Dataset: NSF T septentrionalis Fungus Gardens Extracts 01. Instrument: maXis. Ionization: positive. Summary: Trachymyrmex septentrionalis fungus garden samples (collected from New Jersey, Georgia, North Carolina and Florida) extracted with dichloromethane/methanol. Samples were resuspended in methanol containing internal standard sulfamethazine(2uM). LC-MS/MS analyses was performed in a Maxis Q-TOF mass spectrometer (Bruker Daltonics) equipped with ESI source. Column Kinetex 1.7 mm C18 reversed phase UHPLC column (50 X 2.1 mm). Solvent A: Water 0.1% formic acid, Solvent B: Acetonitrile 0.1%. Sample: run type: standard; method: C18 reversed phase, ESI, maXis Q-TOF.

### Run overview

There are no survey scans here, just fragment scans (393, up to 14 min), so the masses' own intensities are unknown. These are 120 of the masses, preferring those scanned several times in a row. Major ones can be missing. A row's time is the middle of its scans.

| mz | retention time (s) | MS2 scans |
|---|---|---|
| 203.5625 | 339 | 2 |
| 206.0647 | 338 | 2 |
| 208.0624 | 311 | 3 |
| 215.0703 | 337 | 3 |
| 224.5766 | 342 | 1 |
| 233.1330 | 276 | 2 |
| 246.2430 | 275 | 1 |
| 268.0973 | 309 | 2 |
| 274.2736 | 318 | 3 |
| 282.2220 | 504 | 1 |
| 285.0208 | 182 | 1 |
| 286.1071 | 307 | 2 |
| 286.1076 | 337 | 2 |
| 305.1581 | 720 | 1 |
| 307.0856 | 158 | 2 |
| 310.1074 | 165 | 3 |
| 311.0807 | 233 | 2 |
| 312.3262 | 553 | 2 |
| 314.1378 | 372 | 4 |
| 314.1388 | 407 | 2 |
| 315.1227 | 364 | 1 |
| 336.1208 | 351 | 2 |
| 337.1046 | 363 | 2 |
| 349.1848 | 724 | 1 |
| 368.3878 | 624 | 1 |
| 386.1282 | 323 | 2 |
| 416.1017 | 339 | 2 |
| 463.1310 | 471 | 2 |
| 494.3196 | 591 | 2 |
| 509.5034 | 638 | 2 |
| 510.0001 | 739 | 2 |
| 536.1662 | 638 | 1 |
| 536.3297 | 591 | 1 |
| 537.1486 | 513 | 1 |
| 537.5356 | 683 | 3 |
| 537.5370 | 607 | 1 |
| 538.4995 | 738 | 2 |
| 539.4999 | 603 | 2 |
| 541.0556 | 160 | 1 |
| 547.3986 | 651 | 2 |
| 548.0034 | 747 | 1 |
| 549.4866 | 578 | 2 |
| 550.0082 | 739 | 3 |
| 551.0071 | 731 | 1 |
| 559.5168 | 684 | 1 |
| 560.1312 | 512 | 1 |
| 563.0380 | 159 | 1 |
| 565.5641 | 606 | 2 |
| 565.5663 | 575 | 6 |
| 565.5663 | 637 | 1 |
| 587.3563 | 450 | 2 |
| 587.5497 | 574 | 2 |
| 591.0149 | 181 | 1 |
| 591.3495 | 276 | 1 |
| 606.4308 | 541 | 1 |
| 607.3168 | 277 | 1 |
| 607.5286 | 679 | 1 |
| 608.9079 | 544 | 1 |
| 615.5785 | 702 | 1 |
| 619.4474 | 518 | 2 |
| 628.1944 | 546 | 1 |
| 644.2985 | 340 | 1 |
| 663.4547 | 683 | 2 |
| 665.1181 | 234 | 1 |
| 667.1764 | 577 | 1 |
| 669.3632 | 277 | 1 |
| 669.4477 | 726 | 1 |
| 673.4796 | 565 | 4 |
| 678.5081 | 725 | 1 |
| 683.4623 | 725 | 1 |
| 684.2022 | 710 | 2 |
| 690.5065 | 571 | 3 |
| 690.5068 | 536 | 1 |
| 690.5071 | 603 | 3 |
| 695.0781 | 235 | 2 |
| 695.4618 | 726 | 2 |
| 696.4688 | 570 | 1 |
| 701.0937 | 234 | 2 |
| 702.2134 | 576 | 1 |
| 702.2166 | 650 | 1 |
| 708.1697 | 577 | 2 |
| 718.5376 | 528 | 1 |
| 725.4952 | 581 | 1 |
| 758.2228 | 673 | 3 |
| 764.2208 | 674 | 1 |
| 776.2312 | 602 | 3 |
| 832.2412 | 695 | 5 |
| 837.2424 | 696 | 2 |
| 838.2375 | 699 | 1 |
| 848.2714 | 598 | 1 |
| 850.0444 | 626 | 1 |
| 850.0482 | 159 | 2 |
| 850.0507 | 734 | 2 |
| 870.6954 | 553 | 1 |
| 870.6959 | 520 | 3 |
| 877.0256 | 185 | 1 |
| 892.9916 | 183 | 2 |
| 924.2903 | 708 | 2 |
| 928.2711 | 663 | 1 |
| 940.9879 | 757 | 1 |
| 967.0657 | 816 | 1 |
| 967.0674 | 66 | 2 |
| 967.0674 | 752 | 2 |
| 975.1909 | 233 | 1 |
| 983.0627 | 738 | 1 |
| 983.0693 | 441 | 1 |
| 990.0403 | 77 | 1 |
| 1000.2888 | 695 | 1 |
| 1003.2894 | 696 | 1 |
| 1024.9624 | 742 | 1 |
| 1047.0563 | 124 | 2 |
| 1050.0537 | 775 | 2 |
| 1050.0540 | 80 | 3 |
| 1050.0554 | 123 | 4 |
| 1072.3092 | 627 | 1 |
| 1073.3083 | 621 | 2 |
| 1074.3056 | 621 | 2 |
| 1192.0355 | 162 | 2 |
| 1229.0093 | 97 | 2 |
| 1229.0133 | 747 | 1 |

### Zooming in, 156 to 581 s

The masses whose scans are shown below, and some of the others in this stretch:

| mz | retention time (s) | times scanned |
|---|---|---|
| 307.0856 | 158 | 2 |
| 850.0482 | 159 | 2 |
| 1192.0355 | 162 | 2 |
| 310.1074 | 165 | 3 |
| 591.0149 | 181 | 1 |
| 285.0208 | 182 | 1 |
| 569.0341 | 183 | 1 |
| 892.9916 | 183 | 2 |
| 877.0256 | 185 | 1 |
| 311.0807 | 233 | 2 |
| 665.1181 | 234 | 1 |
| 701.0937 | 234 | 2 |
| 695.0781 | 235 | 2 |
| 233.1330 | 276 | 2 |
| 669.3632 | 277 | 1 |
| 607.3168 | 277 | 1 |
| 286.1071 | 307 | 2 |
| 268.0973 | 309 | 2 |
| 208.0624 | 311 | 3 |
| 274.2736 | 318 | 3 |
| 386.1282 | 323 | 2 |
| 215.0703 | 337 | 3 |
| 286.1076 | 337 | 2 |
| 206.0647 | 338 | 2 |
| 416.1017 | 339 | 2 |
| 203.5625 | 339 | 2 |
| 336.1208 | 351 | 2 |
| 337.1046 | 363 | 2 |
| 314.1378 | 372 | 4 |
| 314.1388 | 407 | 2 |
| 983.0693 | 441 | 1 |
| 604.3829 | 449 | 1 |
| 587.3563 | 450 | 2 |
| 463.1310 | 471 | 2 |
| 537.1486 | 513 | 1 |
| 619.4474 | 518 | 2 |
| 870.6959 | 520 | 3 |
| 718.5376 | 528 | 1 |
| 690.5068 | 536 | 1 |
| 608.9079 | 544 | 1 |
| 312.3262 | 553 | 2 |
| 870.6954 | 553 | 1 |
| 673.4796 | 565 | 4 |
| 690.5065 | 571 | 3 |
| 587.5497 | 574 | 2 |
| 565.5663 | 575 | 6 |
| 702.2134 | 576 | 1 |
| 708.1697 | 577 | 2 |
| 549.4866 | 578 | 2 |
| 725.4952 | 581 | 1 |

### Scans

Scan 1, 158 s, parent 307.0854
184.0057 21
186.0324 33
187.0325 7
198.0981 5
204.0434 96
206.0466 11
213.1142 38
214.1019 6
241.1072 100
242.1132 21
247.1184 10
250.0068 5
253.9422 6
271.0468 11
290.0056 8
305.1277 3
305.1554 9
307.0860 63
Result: C13H15N4O3S+; most likely C13H14N4O3S as [M+H]+. No structure assigned. Confidence 0.97. Class: Benzene and substituted derivatives.
Structure candidates for C13H14N4O3S [M+H]+, most likely first:
46% Cc1cc(C)nc(NS(=O)(=O)c2ccc(NC=O)cc2)n1
54% not listed
Peak assignments:
184.0057: C7H6NO3S+
186.0324: C6H8N3O2S+
187.0325: C10H7N2S+
204.0434: C6H10N3O3S+
213.1142: C12H13N4+
241.1072: C13H13N4O+
247.1184: C12H15N4O2+
307.0860: precursor

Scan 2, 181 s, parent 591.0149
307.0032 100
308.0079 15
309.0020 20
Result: Ion formula C20H18Cl2N8NaO4S2+; adduct and structure open. Confidence 0.97.

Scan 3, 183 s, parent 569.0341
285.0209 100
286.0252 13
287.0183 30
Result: Ion formula C20H19Cl2N8O4S2+; adduct and structure open. Confidence 0.99. Class: Benzene and substituted derivatives.

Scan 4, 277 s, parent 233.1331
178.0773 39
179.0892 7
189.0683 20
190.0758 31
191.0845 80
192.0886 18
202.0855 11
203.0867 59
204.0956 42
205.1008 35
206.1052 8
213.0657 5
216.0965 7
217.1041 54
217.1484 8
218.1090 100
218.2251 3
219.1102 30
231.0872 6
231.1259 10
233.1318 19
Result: Ion formula C18H17+; adduct and structure open. A better scan would help confirm this.

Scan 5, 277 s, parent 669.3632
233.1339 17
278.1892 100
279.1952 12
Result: Ion formula C42H50N2NaO4+; adduct and structure open. Confidence 0.91.
Structure candidates for C21H25NO2 [2M+Na]+, most likely first:
15% CN(C)CCCC1(OC=O)c2ccccc2CCc2ccccc21 (in silico)
85% not listed
Peak assignments:
278.1892: C20H24N+

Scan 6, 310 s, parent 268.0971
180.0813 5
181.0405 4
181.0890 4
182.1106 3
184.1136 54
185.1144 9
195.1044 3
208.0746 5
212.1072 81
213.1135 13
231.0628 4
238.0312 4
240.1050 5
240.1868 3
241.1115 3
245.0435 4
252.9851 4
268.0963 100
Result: Tentative composition C16H14NO3+. A better scan would help confirm this. Confidence 0.89.
Peak assignments:
180.0813: C13H10N+
208.0746: C14H10NO+
212.1072: C14H14NO+
268.0963: precursor

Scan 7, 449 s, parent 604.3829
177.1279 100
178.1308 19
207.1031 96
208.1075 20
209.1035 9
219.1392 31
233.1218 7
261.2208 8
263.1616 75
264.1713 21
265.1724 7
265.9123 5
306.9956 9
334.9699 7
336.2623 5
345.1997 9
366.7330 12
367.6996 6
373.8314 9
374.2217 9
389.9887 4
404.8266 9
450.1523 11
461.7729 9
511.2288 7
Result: Tentative composition C34H54NO8+. A better scan would help confirm this. Confidence 0.81.
Peak assignments:
177.1279: C12H17O+
207.1031: C15H13N+•
261.2208: C18H29O+
264.1713: C16H24O3+•

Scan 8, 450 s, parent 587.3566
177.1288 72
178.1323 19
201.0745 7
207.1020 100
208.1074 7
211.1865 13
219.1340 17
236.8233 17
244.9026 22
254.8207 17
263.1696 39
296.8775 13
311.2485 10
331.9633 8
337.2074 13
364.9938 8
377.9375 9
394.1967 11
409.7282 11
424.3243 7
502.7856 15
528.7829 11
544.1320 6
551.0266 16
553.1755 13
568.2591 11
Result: Likely Cc1cc(CCC(=O)OCCOCCOCCOC(=O)CCc2cc(C)c(O)c(C(C)(C)C)c2)cc(C(C)(C)C)c1O or a close isomer (C34H50O8, [M+H]+). Some main peaks are unassigned, so the spectrum may be mixed.

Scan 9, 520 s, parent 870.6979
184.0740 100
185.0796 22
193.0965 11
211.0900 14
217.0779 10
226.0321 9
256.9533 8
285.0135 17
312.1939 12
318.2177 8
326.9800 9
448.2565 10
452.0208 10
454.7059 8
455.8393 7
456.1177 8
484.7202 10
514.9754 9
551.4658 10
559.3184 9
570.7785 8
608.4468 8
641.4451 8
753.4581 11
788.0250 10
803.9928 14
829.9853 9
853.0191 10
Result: Lipid: PC 42:2 (C50H96NO8P, [M+H]+).
Peak assignments:
184.0740: C5H15NO4P+
312.1939: C13H31NO5P+
318.2177: C16H33NO3P+
551.4658: C34H63O5+

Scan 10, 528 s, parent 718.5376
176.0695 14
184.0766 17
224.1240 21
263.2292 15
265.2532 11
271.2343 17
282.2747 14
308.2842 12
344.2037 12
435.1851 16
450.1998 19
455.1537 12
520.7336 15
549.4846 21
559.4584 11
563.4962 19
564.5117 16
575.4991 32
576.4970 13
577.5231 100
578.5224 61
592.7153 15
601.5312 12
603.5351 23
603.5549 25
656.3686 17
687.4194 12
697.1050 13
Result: Ion formula C39H77NO8P+; adduct and structure open.

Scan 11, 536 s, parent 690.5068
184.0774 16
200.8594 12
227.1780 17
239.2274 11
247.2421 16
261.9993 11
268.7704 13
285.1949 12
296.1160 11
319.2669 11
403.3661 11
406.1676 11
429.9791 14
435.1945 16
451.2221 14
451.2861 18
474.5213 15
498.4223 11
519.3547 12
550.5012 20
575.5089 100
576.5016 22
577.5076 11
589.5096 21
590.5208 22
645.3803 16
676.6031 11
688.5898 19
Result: Tentative composition C37H73NO8P+. A better scan would help confirm this.

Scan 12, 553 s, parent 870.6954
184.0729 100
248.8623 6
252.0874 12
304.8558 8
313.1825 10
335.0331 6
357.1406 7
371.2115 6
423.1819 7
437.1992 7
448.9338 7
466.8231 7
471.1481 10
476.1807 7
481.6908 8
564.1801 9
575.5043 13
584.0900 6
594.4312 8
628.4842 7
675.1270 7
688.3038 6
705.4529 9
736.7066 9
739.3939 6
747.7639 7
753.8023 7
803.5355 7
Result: Fragments are those of a phosphatidylcholine. Mass fits PC 42:2, C50H96NO8P, as [M+H]+. Sum composition; the individual chains are not resolved.
Peak assignments:
184.0729: C5H15NO4P+
252.0874: C12H14NO5+
575.5043: C37H67O4+

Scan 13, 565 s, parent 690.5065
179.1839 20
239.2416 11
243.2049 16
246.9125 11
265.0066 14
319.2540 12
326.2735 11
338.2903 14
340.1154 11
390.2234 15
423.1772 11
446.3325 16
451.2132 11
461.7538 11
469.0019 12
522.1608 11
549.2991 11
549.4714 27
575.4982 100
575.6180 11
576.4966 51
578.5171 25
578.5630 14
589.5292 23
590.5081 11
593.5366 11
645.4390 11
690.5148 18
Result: Ion formula C37H73NO8P+; adduct and structure open.

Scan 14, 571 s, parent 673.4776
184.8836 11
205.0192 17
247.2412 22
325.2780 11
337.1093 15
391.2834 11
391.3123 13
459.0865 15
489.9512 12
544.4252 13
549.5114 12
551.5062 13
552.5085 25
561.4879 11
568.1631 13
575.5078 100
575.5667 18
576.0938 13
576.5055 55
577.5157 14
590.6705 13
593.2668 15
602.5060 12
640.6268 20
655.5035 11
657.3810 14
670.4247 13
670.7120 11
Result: Ion formula C37H70O8P+; adduct and structure open.

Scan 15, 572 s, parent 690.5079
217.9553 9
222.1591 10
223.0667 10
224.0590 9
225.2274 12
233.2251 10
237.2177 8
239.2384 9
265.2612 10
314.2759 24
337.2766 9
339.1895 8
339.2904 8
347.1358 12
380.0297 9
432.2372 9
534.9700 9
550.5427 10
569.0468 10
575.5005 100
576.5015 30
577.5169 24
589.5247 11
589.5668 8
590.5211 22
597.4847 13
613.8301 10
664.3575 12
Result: Tentative composition C37H73NO8P+.

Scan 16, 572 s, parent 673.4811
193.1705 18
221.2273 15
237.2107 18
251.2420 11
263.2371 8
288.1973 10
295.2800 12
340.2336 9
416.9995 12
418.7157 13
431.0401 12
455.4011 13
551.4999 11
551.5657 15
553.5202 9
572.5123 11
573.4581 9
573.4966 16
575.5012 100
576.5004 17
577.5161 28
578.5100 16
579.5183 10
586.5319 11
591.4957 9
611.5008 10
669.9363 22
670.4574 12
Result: C37H70O8P+; most likely C37H69O8P as [M+H]+. No structure assigned.

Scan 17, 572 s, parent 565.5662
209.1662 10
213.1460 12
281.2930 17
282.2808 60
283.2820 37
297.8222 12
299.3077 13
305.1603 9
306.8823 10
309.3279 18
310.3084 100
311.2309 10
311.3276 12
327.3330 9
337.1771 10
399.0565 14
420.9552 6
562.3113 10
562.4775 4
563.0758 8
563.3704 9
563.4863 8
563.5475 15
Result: Ion formula C36H73N2O2+; adduct and structure open. A better scan would help confirm this.

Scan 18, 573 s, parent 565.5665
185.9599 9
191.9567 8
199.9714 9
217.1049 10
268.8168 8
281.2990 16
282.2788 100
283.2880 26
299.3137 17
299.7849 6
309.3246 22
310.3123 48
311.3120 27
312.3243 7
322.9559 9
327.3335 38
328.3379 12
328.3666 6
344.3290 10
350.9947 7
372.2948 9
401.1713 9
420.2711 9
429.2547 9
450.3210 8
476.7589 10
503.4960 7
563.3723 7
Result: Tentative composition C36H73N2O2+.

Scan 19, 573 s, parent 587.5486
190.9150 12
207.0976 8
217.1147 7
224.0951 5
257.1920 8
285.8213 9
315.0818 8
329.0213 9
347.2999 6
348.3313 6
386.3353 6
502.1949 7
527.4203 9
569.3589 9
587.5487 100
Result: Tentative composition C36H72N2NaO2+. Another ion of the same compound would help confirm this.

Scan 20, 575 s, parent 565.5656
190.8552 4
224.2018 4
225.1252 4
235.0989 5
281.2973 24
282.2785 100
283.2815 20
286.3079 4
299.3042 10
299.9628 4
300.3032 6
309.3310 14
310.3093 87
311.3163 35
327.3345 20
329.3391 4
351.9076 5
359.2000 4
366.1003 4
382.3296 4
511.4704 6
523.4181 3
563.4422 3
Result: Likely N-[2-(hexadecanoylamino)ethyl]octadecanamide, CCCCCCCCCCCCCCCCCC(=O)NCCNC(=O)CCCCCCCCCCCCCCC or a close isomer (C36H72N2O2, [M+H]+). Confidence 0.74. Class: Fatty Acyls. A better scan would help confirm this.
Peak assignments:
282.2785: C18H36NO+
299.3042: C18H39N2O+
310.3093: C20H40NO+

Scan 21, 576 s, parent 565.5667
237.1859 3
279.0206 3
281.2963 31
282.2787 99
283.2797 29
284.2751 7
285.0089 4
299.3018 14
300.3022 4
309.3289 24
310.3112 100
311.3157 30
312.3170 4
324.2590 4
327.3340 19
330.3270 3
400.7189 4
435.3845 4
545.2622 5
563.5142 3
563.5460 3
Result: Likely N-[2-(hexadecanoylamino)ethyl]octadecanamide, CCCCCCCCCCCCCCCCCC(=O)NCCNC(=O)CCCCCCCCCCCCCCC or a close isomer (C36H72N2O2, [M+H]+). Confidence 0.74. Class: Fatty Acyls. A better scan would help confirm this.
Peak assignments:
282.2787: C18H36NO+
310.3112: C20H40NO+

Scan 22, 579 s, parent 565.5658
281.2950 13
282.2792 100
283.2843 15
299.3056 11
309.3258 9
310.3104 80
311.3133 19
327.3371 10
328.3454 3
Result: Likely N-[2-(hexadecanoylamino)ethyl]octadecanamide, CCCCCCCCCCCCCCCCCC(=O)NCCNC(=O)CCCCCCCCCCCCCCC or a close isomer (C36H72N2O2, [M+H]+). Confidence 0.73. Class: Fatty Acyls.
Peak assignments:
281.2950: C18H37N2+
282.2792: C18H36NO+
299.3056: C18H39N2O+
309.3258: C20H41N2+
310.3104: C20H40NO+
327.3371: C20H43N2O+

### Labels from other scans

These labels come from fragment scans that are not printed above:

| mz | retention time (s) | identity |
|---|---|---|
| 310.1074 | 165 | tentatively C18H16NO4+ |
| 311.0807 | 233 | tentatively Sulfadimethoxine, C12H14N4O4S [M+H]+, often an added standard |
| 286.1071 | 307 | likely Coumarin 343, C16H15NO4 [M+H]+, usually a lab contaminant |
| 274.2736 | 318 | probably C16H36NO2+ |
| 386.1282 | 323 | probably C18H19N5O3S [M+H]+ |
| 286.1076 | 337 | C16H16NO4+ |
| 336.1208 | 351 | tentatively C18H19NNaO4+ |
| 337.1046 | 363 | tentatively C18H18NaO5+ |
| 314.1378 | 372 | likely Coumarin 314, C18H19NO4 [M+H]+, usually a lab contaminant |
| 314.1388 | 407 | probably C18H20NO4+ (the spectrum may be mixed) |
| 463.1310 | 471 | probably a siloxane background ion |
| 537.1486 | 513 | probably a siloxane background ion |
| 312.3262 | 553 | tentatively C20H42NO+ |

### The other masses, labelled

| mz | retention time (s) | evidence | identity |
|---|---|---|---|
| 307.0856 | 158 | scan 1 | probably C13H14N4O3S [M+H]+ |
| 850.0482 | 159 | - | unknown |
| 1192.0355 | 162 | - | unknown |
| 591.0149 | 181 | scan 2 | C20H18Cl2N8NaO4S2+ |
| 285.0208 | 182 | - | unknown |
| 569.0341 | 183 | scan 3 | C20H19Cl2N8O4S2+ |
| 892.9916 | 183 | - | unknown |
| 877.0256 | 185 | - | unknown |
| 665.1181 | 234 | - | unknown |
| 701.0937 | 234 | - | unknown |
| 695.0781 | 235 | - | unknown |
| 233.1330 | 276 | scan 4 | probably C18H17+ |
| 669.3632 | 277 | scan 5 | C42H50N2NaO4+ |
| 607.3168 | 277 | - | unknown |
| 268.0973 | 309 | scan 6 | tentatively C16H14NO3+ |
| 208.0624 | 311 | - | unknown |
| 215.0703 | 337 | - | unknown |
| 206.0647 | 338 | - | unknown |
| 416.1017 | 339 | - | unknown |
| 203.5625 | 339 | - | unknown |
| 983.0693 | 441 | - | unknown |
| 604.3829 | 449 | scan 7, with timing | probably [M+NH4]+ of the molecule that gives 587.3563 (C34H50O8), usually a lab contaminant |
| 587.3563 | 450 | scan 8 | likely Cc1cc(CCC(=O)OCCOCCOCCOC(=O)CCc2cc(C)c(O)c(C(C)(C)C)c2)cc(C(C)(C)C)c1O or an isomer, C34H50O8 [M+H]+ (the spectrum may be mixed), usually a lab contaminant |
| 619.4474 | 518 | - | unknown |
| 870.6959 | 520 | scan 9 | PC 42:2, C50H96NO8P [M+H]+ |
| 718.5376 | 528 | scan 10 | probably C39H77NO8P+ |
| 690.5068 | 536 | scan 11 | tentatively C37H73NO8P+ |
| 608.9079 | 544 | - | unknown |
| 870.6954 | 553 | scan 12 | PC 42:2, C50H96NO8P [M+H]+ |
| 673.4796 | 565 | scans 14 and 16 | probably C37H69O8P [M+H]+ |
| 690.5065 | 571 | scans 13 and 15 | probably C37H73NO8P+ |
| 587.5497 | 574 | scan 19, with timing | probably [M+Na]+ of the molecule that gives 565.5663 (likely N-[2-(hexadecanoylamino)ethyl]octadecanamide or an isomer), usually a lab contaminant |
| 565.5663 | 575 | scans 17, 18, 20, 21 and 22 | likely N-[2-(hexadecanoylamino)ethyl]octadecanamide or an isomer, C36H72N2O2 [M+H]+, usually a lab contaminant |
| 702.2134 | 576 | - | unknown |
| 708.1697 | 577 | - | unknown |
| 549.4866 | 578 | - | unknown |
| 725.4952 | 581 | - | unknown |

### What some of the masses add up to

- At 450 s, 2 masses probably come from one molecule, likely Cc1cc(CCC(=O)OCCOCCOCCOC(=O)CCc2cc(C)c(O)c(C(C)(C)C)c2)cc(C(C)(C)C)c1O or an isomer (C34H50O8), usually a lab contaminant: 587.3563 [M+H]+ and 604.3829 [M+NH4]+.
- At 575 s, 2 masses probably come from one molecule, likely N-[2-(hexadecanoylamino)ethyl]octadecanamide or an isomer (C36H72N2O2), usually a lab contaminant: 565.5663 [M+H]+ and 587.5497 [M+Na]+.